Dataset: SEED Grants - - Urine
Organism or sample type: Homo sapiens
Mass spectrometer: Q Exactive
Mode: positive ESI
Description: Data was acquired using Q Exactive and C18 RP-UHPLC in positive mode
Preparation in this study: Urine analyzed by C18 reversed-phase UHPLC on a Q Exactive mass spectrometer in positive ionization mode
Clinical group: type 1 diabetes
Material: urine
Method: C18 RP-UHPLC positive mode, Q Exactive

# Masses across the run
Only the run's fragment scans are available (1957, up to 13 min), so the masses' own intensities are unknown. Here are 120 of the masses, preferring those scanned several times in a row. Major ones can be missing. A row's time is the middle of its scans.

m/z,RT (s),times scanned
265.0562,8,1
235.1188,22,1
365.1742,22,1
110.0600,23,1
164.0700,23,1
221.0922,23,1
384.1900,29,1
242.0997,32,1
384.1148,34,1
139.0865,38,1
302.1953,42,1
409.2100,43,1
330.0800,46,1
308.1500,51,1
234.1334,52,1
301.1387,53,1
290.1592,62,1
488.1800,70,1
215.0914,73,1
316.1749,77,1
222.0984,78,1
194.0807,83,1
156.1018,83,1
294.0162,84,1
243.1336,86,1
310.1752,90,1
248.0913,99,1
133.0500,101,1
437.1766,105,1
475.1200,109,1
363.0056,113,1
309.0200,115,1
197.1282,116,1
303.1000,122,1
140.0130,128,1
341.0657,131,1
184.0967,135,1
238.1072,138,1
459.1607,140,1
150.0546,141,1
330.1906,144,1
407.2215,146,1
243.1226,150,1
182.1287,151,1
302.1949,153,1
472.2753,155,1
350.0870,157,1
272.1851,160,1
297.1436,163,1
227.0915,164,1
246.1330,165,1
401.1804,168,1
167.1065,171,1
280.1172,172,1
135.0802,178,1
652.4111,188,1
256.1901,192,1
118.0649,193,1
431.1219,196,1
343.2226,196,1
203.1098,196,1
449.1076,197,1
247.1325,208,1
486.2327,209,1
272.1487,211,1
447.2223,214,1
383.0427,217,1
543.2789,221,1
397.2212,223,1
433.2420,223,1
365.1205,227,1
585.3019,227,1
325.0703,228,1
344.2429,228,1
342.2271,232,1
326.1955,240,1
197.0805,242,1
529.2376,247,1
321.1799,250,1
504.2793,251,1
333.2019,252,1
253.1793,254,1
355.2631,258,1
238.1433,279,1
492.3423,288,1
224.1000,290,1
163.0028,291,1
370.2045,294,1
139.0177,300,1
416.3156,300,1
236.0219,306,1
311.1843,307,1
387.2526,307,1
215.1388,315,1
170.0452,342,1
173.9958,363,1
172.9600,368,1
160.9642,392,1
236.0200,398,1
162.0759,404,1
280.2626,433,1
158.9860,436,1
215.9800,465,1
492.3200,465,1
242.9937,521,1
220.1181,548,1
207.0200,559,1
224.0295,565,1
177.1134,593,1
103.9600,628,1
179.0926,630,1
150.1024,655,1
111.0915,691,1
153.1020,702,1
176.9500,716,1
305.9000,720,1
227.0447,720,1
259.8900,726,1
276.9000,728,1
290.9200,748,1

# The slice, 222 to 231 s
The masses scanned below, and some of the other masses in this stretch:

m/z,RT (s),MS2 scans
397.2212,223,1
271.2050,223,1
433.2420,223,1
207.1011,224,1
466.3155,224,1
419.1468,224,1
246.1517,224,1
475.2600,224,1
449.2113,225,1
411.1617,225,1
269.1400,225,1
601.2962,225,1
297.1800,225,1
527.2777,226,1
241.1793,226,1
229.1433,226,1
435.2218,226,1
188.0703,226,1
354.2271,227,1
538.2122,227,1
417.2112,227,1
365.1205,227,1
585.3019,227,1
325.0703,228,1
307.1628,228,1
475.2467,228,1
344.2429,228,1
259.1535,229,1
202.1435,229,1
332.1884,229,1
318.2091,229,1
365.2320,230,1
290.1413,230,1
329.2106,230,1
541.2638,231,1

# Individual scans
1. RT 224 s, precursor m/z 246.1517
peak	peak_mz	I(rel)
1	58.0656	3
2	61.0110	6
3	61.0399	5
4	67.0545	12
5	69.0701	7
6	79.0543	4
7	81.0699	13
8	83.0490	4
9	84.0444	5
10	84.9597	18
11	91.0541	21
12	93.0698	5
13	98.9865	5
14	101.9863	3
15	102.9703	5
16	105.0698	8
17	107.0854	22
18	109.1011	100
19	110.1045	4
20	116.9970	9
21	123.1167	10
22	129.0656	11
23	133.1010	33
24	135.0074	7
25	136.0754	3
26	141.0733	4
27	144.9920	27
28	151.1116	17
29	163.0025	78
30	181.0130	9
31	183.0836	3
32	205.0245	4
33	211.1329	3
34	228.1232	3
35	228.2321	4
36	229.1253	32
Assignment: Ion C12H24NO2S+, likely [M+NH4]+ of C12H20O2S; structure open. Confidence 0.77.
Fragment ions:
- 229.1253 C12H21O2S+ (loss of NH3)
- 151.1116 C10H15O+
- 141.0733 C8H13S+ (loss of C4H11NO2)
- 133.1010 C10H13+
- 123.1167 C9H15+ (loss of C3H9NO2S)
- 109.1011 C8H13+ (loss of C4H11NO2S)
- 107.0854 C8H11+
- 105.0698 C8H9+
- 93.0698 C7H9+
- 91.0541 C7H7+
- 81.0699 C6H9+ (loss of C6H15NO2S)
- 69.0701 C5H9+ (loss of C7H15NO2S)
- 67.0545 C5H7+ (loss of C7H17NO2S)
- 61.0110 C2H5S+ (loss of C10H19NO2)

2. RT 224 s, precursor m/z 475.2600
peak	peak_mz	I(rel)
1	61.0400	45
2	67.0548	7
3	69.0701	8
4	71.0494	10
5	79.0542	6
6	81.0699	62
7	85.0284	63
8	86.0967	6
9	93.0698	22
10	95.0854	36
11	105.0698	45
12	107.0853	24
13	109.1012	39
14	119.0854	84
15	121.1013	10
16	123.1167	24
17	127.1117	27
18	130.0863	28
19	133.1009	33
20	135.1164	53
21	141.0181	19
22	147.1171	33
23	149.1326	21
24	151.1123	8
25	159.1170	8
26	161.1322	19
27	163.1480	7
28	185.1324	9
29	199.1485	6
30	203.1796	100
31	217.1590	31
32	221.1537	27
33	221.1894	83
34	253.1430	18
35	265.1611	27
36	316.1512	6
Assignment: Small ions: 163.1480 C12H19+, 161.1322 C12H17+, 159.1170 C12H15+, 151.1123 C10H15O+, 149.1326 C11H17+, 147.1171 C11H15+, 135.1164 C10H15+, 133.1009 C10H13+, 130.0863 C6H12NO2+, 127.1117 C8H15O+, 123.1167 C9H15+, 121.1013 C9H13+, 119.0854 C9H11+, 109.1012 C8H13+, 107.0853 C8H11+, 105.0698 C8H9+, 95.0854 C7H11+, 93.0698 C7H9+, 86.0967 C5H12N+, 85.0284 C4H5O2+, 81.0699 C6H9+, 79.0542 C6H7+, 71.0494 C4H7O+, 69.0701 C5H9+, 67.0548 C5H7+.

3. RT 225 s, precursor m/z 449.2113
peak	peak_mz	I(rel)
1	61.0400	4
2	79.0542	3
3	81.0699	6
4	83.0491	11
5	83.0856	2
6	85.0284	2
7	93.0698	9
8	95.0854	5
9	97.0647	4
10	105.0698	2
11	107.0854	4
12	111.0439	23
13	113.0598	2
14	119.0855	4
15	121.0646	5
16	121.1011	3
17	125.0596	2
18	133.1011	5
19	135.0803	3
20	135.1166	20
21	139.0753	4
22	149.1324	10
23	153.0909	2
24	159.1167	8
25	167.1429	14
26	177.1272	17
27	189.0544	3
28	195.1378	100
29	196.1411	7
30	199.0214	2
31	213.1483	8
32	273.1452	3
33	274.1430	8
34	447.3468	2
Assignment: Small ions: 167.1429 C11H19O+, 159.1167 C12H15+, 149.1324 C11H17+, 135.1166 C10H15+, 121.0646 C8H9O+, 111.0439 C6H7O2+, 93.0698 C7H9+, 83.0491 C5H7O+, 81.0699 C6H9+. Tentative formulas, best first: C19H33N2O10+, score 0.26.

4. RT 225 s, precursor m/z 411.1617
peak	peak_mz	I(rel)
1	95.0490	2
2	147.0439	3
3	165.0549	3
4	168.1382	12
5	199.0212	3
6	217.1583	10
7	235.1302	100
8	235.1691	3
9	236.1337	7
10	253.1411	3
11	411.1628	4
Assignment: Ion C18H28NaO9+, likely [M+Na]+ of C18H28O9; structure open. Confidence 0.92.
Fragment ions:
- 411.1628 C18H28NaO9+ precursor
- 235.1302 C12H20NaO3+ (loss of C6H8O6)
- 217.1583 C15H21O+ (loss of C3H7NaO8)

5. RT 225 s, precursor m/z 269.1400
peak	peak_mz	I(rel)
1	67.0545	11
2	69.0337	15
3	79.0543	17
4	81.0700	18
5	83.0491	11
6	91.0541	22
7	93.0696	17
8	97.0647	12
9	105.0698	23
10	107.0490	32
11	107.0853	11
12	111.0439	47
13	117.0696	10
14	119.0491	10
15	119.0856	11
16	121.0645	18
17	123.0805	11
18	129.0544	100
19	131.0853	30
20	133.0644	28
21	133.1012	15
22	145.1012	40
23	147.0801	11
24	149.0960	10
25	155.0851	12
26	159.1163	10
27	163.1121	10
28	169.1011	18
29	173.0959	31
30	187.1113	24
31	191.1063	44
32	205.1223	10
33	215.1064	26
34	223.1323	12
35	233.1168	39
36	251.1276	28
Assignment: Small ions: 163.1121 C11H15O+, 159.1163 C12H15+, 149.0960 C10H13O+, 145.1012 C11H13+, 133.1012 C10H13+, 131.0853 C10H11+, 123.0805 C8H11O+, 119.0856 C9H11+, 117.0696 C9H9+, 107.0853 C8H11+, 107.0490 C7H7O+, 105.0698 C8H9+, 97.0647 C6H9O+, 93.0696 C7H9+, 91.0541 C7H7+, 83.0491 C5H7O+, 81.0700 C6H9+, 79.0543 C6H7+, 69.0337 C4H5O+, 67.0545 C5H7+. Possible markers: 91.0541 (benzyl or tropylium).

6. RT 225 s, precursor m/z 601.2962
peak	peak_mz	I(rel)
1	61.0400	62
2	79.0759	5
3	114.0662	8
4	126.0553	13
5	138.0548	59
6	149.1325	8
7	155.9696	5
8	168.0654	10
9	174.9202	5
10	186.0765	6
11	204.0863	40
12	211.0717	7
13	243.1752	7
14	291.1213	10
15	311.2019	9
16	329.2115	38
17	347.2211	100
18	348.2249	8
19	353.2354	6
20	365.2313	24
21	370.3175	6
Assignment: Small ions: 149.1325 C11H17+, 138.0548 C7H8NO2+, 126.0553 C6H8NO2+, 114.0662 C4H8N3O+. Tentative formulas, best first: C28H45N2O12+, score 0.36.

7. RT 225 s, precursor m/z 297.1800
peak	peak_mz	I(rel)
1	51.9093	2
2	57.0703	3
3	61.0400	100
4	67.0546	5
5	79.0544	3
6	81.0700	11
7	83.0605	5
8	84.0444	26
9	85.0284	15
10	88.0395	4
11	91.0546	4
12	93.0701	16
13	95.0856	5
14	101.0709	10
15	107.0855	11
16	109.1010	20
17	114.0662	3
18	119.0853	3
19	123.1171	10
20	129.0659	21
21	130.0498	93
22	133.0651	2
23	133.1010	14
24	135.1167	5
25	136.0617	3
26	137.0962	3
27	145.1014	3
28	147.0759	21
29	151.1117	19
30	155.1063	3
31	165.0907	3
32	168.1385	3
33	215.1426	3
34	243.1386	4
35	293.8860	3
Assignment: Ion C15H25N2O4+, likely [M+H]+ of C15H24N2O4; structure open. Confidence 0.70. Class: Carboxylic acids and derivatives.
Fragment ions:
- 151.1117 C10H15O+ (loss of C5H10N2O3)
- 147.0759 C5H11N2O3+ (loss of C10H14O)
- 135.1167 C10H15+ (loss of C5H10N2O4)
- 133.1010 C10H13+ (loss of C5H12N2O4)
- 130.0498 C5H8NO3+ (loss of C10H17NO)
- 129.0659 C5H9N2O2+ (loss of C10H16O2)
- 123.1171 C9H15+ (loss of C6H10N2O4)
- 109.1010 C8H13+ (loss of C7H12N2O4)
- 107.0855 C8H11+ (loss of C7H14N2O4)
- 101.0709 C4H9N2O+ (loss of C11H16O3)
- 95.0856 C7H11+
- 93.0701 C7H9+
- 85.0284 C4H5O2+
- 84.0444 C4H6NO+
- 83.0605 C4H7N2+
- 81.0700 C6H9+
- 67.0546 C5H7+

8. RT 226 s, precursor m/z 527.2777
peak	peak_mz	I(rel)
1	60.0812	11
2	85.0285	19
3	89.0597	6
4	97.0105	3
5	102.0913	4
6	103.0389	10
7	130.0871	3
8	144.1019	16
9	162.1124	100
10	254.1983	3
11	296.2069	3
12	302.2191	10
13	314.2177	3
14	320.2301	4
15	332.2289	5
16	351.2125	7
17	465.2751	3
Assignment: Small ions: 162.1124 C7H16NO3+, 144.1019 C7H14NO2+, 103.0389 C4H7O3+, 89.0597 C4H9O2+, 85.0285 C4H5O2+, 60.0812 C3H10N+. Possible markers: 85.0285 (the acylcarnitine marker). Tentative formulas, best first: C26H43N2O7S+, score 0.35.

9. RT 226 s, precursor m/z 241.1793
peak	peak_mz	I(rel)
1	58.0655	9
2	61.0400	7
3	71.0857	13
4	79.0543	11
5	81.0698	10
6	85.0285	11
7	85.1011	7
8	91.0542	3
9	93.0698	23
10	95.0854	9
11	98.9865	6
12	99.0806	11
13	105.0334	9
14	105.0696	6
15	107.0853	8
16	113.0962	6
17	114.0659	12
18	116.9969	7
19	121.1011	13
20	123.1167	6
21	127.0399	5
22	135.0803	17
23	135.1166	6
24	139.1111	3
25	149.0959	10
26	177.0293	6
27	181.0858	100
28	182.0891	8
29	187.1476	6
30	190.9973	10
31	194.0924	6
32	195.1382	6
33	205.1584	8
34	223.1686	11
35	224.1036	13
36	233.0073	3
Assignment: Composition C14H25O3+; not identified further. Some main peaks are unassigned, so the spectrum may be mixed.

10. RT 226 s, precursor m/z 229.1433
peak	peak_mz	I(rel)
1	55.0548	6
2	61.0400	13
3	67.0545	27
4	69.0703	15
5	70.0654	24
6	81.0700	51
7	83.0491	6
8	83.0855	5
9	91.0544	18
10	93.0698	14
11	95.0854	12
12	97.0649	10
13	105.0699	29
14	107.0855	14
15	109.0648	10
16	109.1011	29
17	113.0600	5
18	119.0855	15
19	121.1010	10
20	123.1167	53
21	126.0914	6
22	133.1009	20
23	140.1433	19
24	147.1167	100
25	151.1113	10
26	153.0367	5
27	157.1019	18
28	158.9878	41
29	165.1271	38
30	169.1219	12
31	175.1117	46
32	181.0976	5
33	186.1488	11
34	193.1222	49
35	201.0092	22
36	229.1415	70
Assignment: Precursor loses 2 H2O to 193.1222, 3 H2O to 175.1117, C2H4O2 to 169.1219, CH2O2 + H2O to 165.1271. Small ions: 123.1167 C9H15+, 121.1010 C9H13+, 109.1011 C8H13+, 109.0648 C7H9O+, 107.0855 C8H11+, 97.0649 C6H9O+, 95.0854 C7H11+, 93.0698 C7H9+, 83.0855 C6H11+, 83.0491 C5H7O+, 81.0700 C6H9+, 70.0654 C4H8N+, 69.0703 C5H9+, 67.0545 C5H7+, 55.0548 C4H7+. Possible markers: 70.0654 (proline immonium).

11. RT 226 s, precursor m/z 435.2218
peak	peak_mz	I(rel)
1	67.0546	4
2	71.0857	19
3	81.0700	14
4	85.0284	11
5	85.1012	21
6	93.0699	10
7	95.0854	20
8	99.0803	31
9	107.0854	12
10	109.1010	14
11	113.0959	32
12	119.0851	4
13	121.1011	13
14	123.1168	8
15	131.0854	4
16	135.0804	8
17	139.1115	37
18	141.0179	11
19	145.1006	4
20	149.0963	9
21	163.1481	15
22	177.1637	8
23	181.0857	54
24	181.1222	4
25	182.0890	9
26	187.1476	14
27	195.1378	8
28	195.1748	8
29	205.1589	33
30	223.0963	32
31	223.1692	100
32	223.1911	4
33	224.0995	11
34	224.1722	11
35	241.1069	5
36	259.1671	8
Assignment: Best ion formula, uncertain: C20H35O10+. Confidence 0.84.
Fragment ions:
- 241.1069 C12H17O5+ (loss of C8H18O5)
- 223.1692 C14H23O2+
- 223.0963 C12H15O4+
- 205.1589 C14H21O+
- 195.1748 C13H23O+
- 195.1378 C12H19O2+
- 187.1476 C14H19+
- 181.0857 C10H13O3+
- 177.1637 C13H21+
- 163.1481 C12H19+
- 149.0963 C10H13O+
- 141.0179 C6H5O4+
- 139.1115 C9H15O+
- 135.0804 C9H11O+
- 131.0854 C10H11+
- 123.1168 C9H15+
- 121.1011 C9H13+
- 113.0959 C7H13O+
- 109.1010 C8H13+
- 107.0854 C8H11+
- 99.0803 C6H11O+
- 95.0854 C7H11+
- 93.0699 C7H9+
- 85.1012 C6H13+
- 85.0284 C4H5O2+
- 81.0700 C6H9+
- 71.0857 C5H11+
- 67.0546 C5H7+

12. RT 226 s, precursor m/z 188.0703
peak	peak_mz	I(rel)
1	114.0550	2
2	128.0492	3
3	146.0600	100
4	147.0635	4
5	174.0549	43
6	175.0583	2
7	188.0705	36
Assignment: Composition C11H10NO2+; not identified further. Confidence 1.00.
Fragment ions:
- 188.0705 C11H10NO2+ precursor
- 174.0549 C10H8NO2+ (loss of CH2)
- 146.0600 C9H8NO+ (loss of C2H2O)

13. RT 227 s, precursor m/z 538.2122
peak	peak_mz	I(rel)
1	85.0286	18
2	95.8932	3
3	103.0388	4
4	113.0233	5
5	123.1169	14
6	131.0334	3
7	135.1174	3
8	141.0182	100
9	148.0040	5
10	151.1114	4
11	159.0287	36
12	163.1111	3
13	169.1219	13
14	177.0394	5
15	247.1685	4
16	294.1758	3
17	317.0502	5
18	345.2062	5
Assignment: Ion C22H36NO14+, likely [M+NH4]+ of C22H32O14; structure open. Confidence 0.97.
Fragment ions:
- 345.2062 C21H29O4+
- 317.0502 C12H13O10+
- 247.1685 C16H23O2+
- 177.0394 C6H9O6+
- 169.1219 C10H17O2+
- 159.0287 C6H7O5+
- 141.0182 C6H5O4+
- 123.1169 C9H15+
- 113.0233 C5H5O3+
- 85.0286 C4H5O2+

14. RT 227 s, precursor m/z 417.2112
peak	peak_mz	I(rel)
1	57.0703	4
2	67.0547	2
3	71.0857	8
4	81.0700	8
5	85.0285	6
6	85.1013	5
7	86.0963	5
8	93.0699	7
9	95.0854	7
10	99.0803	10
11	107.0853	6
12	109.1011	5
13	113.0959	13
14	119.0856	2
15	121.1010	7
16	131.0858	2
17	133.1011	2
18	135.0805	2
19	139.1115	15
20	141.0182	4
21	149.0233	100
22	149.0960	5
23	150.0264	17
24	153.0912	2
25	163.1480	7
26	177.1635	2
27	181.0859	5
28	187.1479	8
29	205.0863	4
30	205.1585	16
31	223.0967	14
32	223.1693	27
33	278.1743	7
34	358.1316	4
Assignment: Best ion formula, uncertain: C20H33O9+. Confidence 0.81.
Fragment ions:
- 223.1693 C14H23O2+ (loss of C6H10O7)
- 223.0967 C12H15O4+ (loss of C8H18O5)
- 205.1585 C14H21O+
- 205.0863 C12H13O3+
- 187.1479 C14H19+
- 181.0859 C10H13O3+
- 163.1480 C12H19+
- 149.0960 C10H13O+
- 149.0233 C8H5O3+
- 141.0182 C6H5O4+
- 139.1115 C9H15O+
- 121.1010 C9H13+
- 113.0959 C7H13O+
- 109.1011 C8H13+
- 107.0853 C8H11+
- 99.0803 C6H11O+
- 95.0854 C7H11+
- 93.0699 C7H9+
- 85.1013 C6H13+
- 85.0285 C4H5O2+
- 81.0700 C6H9+
- 71.0857 C5H11+
- 57.0703 C4H9+

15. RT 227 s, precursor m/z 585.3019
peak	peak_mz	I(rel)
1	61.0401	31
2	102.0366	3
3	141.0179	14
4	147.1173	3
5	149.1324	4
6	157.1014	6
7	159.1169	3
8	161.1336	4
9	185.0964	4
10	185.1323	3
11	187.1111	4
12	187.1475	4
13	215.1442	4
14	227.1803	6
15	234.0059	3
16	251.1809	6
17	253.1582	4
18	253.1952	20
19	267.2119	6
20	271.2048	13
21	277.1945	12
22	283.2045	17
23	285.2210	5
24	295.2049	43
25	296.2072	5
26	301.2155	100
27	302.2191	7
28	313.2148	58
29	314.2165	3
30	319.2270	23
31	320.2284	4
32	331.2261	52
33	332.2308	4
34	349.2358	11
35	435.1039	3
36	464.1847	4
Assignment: Small ions: 157.1014 C12H13+. Tentative formulas, best first: C28H45N2O11+, score 0.26.

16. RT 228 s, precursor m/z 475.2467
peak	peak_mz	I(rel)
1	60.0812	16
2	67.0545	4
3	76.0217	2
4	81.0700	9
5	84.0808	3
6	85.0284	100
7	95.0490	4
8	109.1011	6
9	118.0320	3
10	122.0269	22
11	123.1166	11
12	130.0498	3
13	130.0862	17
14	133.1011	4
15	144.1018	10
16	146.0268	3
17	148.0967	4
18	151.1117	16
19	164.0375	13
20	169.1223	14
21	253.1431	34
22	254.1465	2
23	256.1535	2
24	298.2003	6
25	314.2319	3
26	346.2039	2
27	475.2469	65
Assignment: Ion C22H39N2O7S+, likely [M+H]+ of C22H38N2O7S; structure open. Confidence 0.79.
Structure candidates for C22H38N2O7S [M+H]+, most likely first:
- CCCCCC=CC(CC(=O)OC(CC(=O)[O-])C[N+](C)(C)C)SCC(NC(C)=O)C(=O)O (in silico), p=15%
- other, p=85%
Fragment ions:
- 475.2469 C22H39N2O7S+ precursor
- 298.2003 C16H28NO4+ (loss of C6H11NO3S)
- 253.1431 C14H21O4+
- 169.1223 C10H17O2+
- 164.0375 C5H10NO3S+
- 151.1117 C10H15O+
- 144.1018 C7H14NO2+
- 130.0862 C6H12NO2+
- 123.1166 C9H15+
- 122.0269 C3H8NO2S+
- 109.1011 C8H13+
- 95.0490 C6H7O+
- 85.0284 C4H5O2+
- 81.0700 C6H9+
- 60.0812 C3H10N+

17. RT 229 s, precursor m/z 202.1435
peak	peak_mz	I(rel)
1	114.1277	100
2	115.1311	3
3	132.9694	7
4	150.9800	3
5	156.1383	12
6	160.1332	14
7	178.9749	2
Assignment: Likely N-Acetylaminooctanoic acid, CCCCCCC(NC(C)=O)C(=O)O (C10H19NO3, [M+H]+). Confidence 0.73.
Structure candidates for C10H19NO3 [M+H]+, most likely first:
- N-Acetylaminooctanoic acid, CCCCCCC(NC(C)=O)C(=O)O, p=73%
- other, p=27%
Fragment ions:
- 160.1332 C8H18NO2+ (loss of C2H2O)
- 156.1383 C9H18NO+ (loss of CH2O2)
- 114.1277 C7H16N+ (loss of C3H4O3)

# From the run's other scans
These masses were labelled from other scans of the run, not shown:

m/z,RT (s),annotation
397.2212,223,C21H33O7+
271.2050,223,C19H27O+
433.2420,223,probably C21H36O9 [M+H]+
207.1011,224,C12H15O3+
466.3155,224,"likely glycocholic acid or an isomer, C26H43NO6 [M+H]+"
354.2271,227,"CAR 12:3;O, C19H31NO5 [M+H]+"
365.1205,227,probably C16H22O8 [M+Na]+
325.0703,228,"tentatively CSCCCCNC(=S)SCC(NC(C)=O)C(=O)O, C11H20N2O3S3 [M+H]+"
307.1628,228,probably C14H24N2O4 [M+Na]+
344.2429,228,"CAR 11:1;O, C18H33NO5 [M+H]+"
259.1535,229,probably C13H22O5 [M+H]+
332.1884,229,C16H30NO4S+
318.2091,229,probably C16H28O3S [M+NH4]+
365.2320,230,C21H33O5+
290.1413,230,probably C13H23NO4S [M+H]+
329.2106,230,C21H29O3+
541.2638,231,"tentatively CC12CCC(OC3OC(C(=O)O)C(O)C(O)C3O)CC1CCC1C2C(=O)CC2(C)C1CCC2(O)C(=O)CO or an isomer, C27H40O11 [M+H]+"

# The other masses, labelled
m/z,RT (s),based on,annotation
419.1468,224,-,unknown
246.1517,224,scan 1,probably C12H20O2S [M+NH4]+
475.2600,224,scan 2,unknown
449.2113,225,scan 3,unknown
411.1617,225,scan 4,probably C18H28O9 [M+Na]+
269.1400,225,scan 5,unknown
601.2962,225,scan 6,unknown
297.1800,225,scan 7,probably C15H24N2O4 [M+H]+
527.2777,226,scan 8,unknown
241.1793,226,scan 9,probably C14H25O3+ (the spectrum may be mixed)
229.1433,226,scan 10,unknown
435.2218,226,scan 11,tentatively C20H35O10+
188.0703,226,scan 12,C11H10NO2+
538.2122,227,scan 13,probably C22H32O14 [M+NH4]+
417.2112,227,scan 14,tentatively C20H33O9+
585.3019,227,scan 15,unknown
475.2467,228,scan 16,probably C22H38N2O7S [M+H]+
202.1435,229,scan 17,"likely N-Acetylaminooctanoic acid, C10H19NO3 [M+H]+"